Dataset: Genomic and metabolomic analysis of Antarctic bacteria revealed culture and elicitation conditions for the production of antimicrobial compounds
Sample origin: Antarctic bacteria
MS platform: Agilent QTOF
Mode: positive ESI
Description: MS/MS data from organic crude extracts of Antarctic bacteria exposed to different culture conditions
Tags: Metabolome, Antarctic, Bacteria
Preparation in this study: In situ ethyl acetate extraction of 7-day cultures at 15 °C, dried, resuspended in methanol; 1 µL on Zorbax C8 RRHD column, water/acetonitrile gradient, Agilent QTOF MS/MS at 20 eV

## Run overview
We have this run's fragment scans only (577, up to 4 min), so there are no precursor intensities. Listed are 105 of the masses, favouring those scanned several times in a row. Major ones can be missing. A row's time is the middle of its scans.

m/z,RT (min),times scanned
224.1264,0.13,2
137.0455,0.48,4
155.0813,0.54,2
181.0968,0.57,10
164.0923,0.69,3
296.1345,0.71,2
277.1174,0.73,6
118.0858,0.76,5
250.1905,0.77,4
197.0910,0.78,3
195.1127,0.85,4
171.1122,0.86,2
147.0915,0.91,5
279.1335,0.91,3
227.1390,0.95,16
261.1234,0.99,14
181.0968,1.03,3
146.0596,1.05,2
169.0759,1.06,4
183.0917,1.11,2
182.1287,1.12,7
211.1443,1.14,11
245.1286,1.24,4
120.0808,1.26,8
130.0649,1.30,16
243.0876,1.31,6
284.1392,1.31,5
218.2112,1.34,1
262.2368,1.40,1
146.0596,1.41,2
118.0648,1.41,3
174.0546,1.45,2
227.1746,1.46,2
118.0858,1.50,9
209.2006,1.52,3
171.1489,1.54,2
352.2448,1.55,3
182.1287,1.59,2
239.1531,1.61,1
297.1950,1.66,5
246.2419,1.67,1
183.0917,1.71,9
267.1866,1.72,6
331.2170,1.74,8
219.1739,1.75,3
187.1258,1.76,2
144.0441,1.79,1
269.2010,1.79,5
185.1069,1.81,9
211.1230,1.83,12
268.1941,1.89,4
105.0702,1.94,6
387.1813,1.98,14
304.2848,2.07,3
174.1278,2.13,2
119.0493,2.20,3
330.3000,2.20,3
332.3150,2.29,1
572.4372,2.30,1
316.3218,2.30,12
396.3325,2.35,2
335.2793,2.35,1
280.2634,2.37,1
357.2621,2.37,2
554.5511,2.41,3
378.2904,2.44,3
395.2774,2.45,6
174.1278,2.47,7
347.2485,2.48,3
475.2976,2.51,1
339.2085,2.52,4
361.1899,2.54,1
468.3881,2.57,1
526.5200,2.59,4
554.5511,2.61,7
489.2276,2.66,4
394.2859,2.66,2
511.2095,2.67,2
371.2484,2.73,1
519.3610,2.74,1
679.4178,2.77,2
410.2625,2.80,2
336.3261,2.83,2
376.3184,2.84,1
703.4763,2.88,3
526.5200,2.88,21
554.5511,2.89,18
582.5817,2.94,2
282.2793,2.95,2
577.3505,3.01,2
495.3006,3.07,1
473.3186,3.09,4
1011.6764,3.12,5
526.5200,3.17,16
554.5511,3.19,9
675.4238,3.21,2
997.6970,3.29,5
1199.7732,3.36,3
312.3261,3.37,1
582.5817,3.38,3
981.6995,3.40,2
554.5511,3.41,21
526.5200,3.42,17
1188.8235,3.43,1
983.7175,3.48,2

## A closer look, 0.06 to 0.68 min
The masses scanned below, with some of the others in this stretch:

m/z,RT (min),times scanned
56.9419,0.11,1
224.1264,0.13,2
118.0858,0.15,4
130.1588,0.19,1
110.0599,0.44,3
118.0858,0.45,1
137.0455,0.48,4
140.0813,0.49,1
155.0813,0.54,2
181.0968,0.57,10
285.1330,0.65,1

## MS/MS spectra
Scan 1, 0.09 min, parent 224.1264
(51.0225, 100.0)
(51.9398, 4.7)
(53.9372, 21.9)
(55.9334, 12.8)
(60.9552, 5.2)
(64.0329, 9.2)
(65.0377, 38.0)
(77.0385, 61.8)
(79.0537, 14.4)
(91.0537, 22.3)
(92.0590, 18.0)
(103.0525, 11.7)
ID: Ion formula C12H18NO3+; adduct and structure open. A better scan would help confirm this. (p = 0.97).
Peak assignments:
  51.0225 C4H3+
  65.0377 C5H5+
  77.0385 C6H5+
  79.0537 C6H7+
  91.0537 C7H7+
  103.0525 C8H7+

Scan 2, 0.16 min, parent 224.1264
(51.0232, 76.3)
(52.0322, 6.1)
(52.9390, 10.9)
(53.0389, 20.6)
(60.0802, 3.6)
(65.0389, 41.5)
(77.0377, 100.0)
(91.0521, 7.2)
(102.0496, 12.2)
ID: Best ion formula, uncertain: C12H18NO3+. (p = 0.78).
Peak assignments:
  51.0232 C4H3+
  53.0389 C4H5+
  65.0389 C5H5+
  77.0377 C6H5+

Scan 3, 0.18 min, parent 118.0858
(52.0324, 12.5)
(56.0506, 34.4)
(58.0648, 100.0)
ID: Ion formula C5H12NO2+; adduct and structure open. (p = 1.00).
Peak assignments:
  56.0506 C3H6N+ (loss of C2H6O2)
  58.0648 C3H8N+ (loss of C2H4O2)

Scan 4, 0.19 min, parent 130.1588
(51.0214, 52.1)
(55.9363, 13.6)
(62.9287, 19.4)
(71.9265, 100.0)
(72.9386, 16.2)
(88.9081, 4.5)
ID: Best ion formula, uncertain: C8H20N+. Some main peaks are unassigned, so the spectrum may be mixed.

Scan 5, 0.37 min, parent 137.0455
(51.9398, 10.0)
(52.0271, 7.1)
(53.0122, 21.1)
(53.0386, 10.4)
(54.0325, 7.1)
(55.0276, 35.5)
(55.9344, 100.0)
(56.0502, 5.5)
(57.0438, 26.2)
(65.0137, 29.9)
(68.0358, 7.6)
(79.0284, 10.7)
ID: Best ion formula, uncertain: C5H5N4O+.

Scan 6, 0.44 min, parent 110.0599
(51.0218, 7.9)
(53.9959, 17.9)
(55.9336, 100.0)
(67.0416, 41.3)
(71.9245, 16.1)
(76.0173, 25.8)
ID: C6H8NO+; most likely C6H7NO as [M+H]+. No structure assigned. Some main peaks are unassigned, so the spectrum may be mixed.

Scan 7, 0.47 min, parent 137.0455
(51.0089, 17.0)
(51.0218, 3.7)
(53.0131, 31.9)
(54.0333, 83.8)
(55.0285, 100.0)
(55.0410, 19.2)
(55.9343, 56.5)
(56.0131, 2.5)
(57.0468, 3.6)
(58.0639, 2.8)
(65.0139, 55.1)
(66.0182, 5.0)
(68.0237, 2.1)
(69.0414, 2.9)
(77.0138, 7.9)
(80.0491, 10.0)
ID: C5H5N4O+; most likely C5H4N4O as [M+H]+. No structure assigned. (p = 0.96).
Candidates for C5H4N4O [M+H]+, with the chance of each:
  8H-purin-2-ol, Oc1ncc2c(n1)=NCN=2 (28%)
  Allopurinol, Oc1ncnc2n[nH]cc12 (18%)
  Hypoxanthine, Oc1ncnc2nc[nH]c12 (8%)
  1,5-dihydroimidazo[4,5-c]pyridazin-4-one, O=c1cn[nH]c2nc[nH]c12 (4%)
  other (42%)
Peak assignments:
  53.0131 C2HN2+ (loss of C3H4N2O)
  54.0333 C3H4N+ (loss of C2HN3O)
  55.0285 C2H3N2+ (loss of C3H2N2O)
  65.0139 C3HN2+ (loss of C2H4N2O)
  77.0138 C4HN2+ (loss of CH4N2O)

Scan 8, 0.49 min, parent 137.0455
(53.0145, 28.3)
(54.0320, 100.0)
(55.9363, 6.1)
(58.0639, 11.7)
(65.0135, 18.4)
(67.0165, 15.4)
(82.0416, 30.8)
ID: Best ion formula, uncertain: C5H5N4O+. (p = 0.52).
Candidates for C5H4N4O [M+H]+, with the chance of each:
  3H-pyrimido[5,4-c][1,2,5]oxadiazine, c1ncc2c(n1)=NCON=2 (14%)
  4H-triazolo[1,5-c]pyrimidin-5-one, O=C1Cc2cnnn2C=N1 (5%)
  Allopurinol, Oc1ncnc2n[nH]cc12 (5%)
  other (76%)
Peak assignments:
  53.0145 C2HN2+ (loss of C3H4N2O)
  54.0320 C3H4N+ (loss of C2HN3O)
  65.0135 C3HN2+ (loss of C2H4N2O)

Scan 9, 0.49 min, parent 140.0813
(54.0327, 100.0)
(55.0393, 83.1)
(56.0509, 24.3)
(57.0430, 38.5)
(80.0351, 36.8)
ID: C6H10N3O+; most likely C6H9N3O as [M+H]+. No structure assigned. (p = 0.94).
Candidates for C6H9N3O [M+H]+, with the chance of each:
  1,2,4,5,6,7-hexahydropyrazolo[4,3-b]pyridin-3-one, O=c1[nH][nH]c2c1NCCC2 (7%)
  CNN=Cc1ccc(N)o1 (in silico) (4%)
  other (89%)
Peak assignments:
  54.0327 C3H4N+ (loss of C3H6N2O)
  56.0509 C3H6N+ (loss of C3H4N2O)
  57.0430 C2H5N2+ (loss of C4H5NO)

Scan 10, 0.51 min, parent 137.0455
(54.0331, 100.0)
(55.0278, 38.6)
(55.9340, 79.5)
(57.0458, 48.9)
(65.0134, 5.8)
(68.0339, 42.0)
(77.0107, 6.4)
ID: C5H5N4O+; most likely C5H4N4O as [M+H]+. No structure assigned.

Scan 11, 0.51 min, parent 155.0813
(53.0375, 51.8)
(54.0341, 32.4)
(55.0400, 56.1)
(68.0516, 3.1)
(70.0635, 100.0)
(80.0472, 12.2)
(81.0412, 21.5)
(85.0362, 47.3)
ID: C7H11N2O2+; most likely C7H10N2O2 as [M+H]+. No structure assigned. (p = 0.96).
Candidates for C7H10N2O2 [M+H]+, with the chance of each:
  3-propan-2-ylidenepiperazine-2,5-dione, CC(C)=C1NC(=O)CNC1=O (14%)
  3-[(2S)-pyrrolidin-2-yl]-4H-1,2-oxazol-5-one, O=C1CC(C2CCCN2)=NO1 (4%)
  other (82%)
Peak assignments:
  53.0375 C4H5+
  54.0341 C3H4N+
  70.0635 C4H8N+ (loss of C3H3NO2)

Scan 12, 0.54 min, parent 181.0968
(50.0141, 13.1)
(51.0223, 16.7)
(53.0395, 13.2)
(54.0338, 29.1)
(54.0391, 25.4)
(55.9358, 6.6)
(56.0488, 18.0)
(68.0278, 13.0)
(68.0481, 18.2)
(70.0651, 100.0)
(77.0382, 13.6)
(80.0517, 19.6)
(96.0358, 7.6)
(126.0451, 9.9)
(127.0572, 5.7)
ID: Best ion formula, uncertain: C9H13N2O2+. (p = 0.81).
Peak assignments:
  51.0223 C4H3+
  53.0395 C4H5+
  54.0338 C3H4N+
  56.0488 C3H6N+
  68.0481 C4H6N+
  70.0651 C4H8N+
  77.0382 C6H5+

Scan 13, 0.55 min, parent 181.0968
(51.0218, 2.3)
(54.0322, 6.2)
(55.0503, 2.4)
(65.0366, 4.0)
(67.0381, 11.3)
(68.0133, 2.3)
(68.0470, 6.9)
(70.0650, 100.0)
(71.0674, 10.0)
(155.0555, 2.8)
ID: Ion formula C9H13N2O2+; adduct and structure open. A better scan would help confirm this. (p = 0.97).
Peak assignments:
  54.0322 C3H4N+
  70.0650 C4H8N+

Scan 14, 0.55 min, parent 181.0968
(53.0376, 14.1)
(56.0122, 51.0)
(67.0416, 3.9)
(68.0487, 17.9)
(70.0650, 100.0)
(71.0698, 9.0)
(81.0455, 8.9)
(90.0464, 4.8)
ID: Ion formula C9H13N2O2+; adduct and structure open. (p = 0.99).
Peak assignments:
  53.0376 C4H5+
  56.0122 C2H2NO+
  68.0487 C4H6N+
  70.0650 C4H8N+
  81.0455 C4H5N2+

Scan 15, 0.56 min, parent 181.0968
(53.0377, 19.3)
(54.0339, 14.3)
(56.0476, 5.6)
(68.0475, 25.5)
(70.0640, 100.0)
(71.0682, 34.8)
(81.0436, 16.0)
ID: Ion formula C9H13N2O2+; adduct and structure open. (p = 0.99).
Peak assignments:
  53.0377 C4H5+
  54.0339 C3H4N+
  70.0640 C4H8N+
  81.0436 C4H5N2+

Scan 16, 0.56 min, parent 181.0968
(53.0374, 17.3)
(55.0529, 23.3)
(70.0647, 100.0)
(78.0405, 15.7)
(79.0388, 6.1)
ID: Ion formula C9H13N2O2+; adduct and structure open. (p = 0.93).
Peak assignments:
  53.0374 C4H5+
  55.0529 C4H7+
  70.0647 C4H8N+

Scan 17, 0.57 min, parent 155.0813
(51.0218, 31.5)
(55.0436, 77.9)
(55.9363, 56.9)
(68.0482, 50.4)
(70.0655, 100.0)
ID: C7H11N2O2+; most likely C7H10N2O2 as [M+H]+. No structure assigned. (p = 0.95).
Candidates for C7H10N2O2 [M+H]+, with the chance of each:
  Cyclo-prolylglycine, O=C1NCC(=O)N2CCCC12 (35%)
  (1-methylazetidin-3-yl) 2-cyanoacetate, CN1CC(OC(=O)CC#N)C1 (4%)
  other (61%)
Peak assignments:
  51.0218 C4H3+
  68.0482 C4H6N+ (loss of C3H5NO2)
  70.0655 C4H8N+ (loss of C3H3NO2)

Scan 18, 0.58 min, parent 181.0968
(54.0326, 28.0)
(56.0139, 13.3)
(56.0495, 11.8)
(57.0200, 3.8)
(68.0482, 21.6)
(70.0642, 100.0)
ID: Ion formula C9H13N2O2+; adduct and structure open. (p = 0.99).
Peak assignments:
  54.0326 C3H4N+
  56.0139 C2H2NO+
  56.0495 C3H6N+
  68.0482 C4H6N+
  70.0642 C4H8N+

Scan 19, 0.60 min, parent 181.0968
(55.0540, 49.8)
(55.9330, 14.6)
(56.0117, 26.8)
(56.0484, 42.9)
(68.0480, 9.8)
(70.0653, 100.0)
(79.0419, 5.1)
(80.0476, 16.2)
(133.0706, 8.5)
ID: Ion formula C9H13N2O2+; adduct and structure open. A better scan would help confirm this. (p = 0.98).
Peak assignments:
  55.0540 C4H7+
  56.0117 C2H2NO+
  56.0484 C3H6N+
  68.0480 C4H6N+
  70.0653 C4H8N+
  80.0476 C5H6N+

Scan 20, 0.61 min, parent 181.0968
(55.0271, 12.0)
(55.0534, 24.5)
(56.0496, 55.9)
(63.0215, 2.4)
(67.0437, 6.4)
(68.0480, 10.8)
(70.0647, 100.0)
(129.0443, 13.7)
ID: Ion formula C9H13N2O2+; adduct and structure open. A better scan would help confirm this. (p = 0.96).
Peak assignments:
  55.0534 C4H7+
  56.0496 C3H6N+
  68.0480 C4H6N+
  70.0647 C4H8N+
  129.0443 C8H5N2+

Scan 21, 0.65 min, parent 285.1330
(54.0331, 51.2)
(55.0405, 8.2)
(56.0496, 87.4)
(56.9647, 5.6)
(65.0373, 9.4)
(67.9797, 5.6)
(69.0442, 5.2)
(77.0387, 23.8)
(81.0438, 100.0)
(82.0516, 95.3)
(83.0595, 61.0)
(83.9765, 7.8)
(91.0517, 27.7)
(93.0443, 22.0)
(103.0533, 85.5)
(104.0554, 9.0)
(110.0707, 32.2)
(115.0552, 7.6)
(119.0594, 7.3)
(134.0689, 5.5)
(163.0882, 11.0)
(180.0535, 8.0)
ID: Fragments with one fitting formula: 77.0387 C6H5+, 69.0442 C3H5N2+, 56.0496 C3H6N+, 54.0331 C3H4N+. Candidate ion formulas, none certain: C15H17N4O2+ 0.50.

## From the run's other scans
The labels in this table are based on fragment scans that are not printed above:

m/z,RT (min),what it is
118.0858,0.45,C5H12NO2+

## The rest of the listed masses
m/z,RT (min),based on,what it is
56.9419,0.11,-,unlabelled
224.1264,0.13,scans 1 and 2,probably C12H18NO3+
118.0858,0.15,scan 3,C5H12NO2+
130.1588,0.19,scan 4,tentatively C8H20N+ (the spectrum may be mixed)
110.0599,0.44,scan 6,probably C6H7NO [M+H]+ (the spectrum may be mixed)
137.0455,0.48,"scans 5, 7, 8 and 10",probably C5H4N4O [M+H]+
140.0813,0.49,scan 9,probably C6H9N3O [M+H]+
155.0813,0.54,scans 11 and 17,probably C7H10N2O2 [M+H]+
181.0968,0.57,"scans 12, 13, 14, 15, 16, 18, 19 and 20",tentatively C9H13N2O2+
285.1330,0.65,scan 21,unlabelled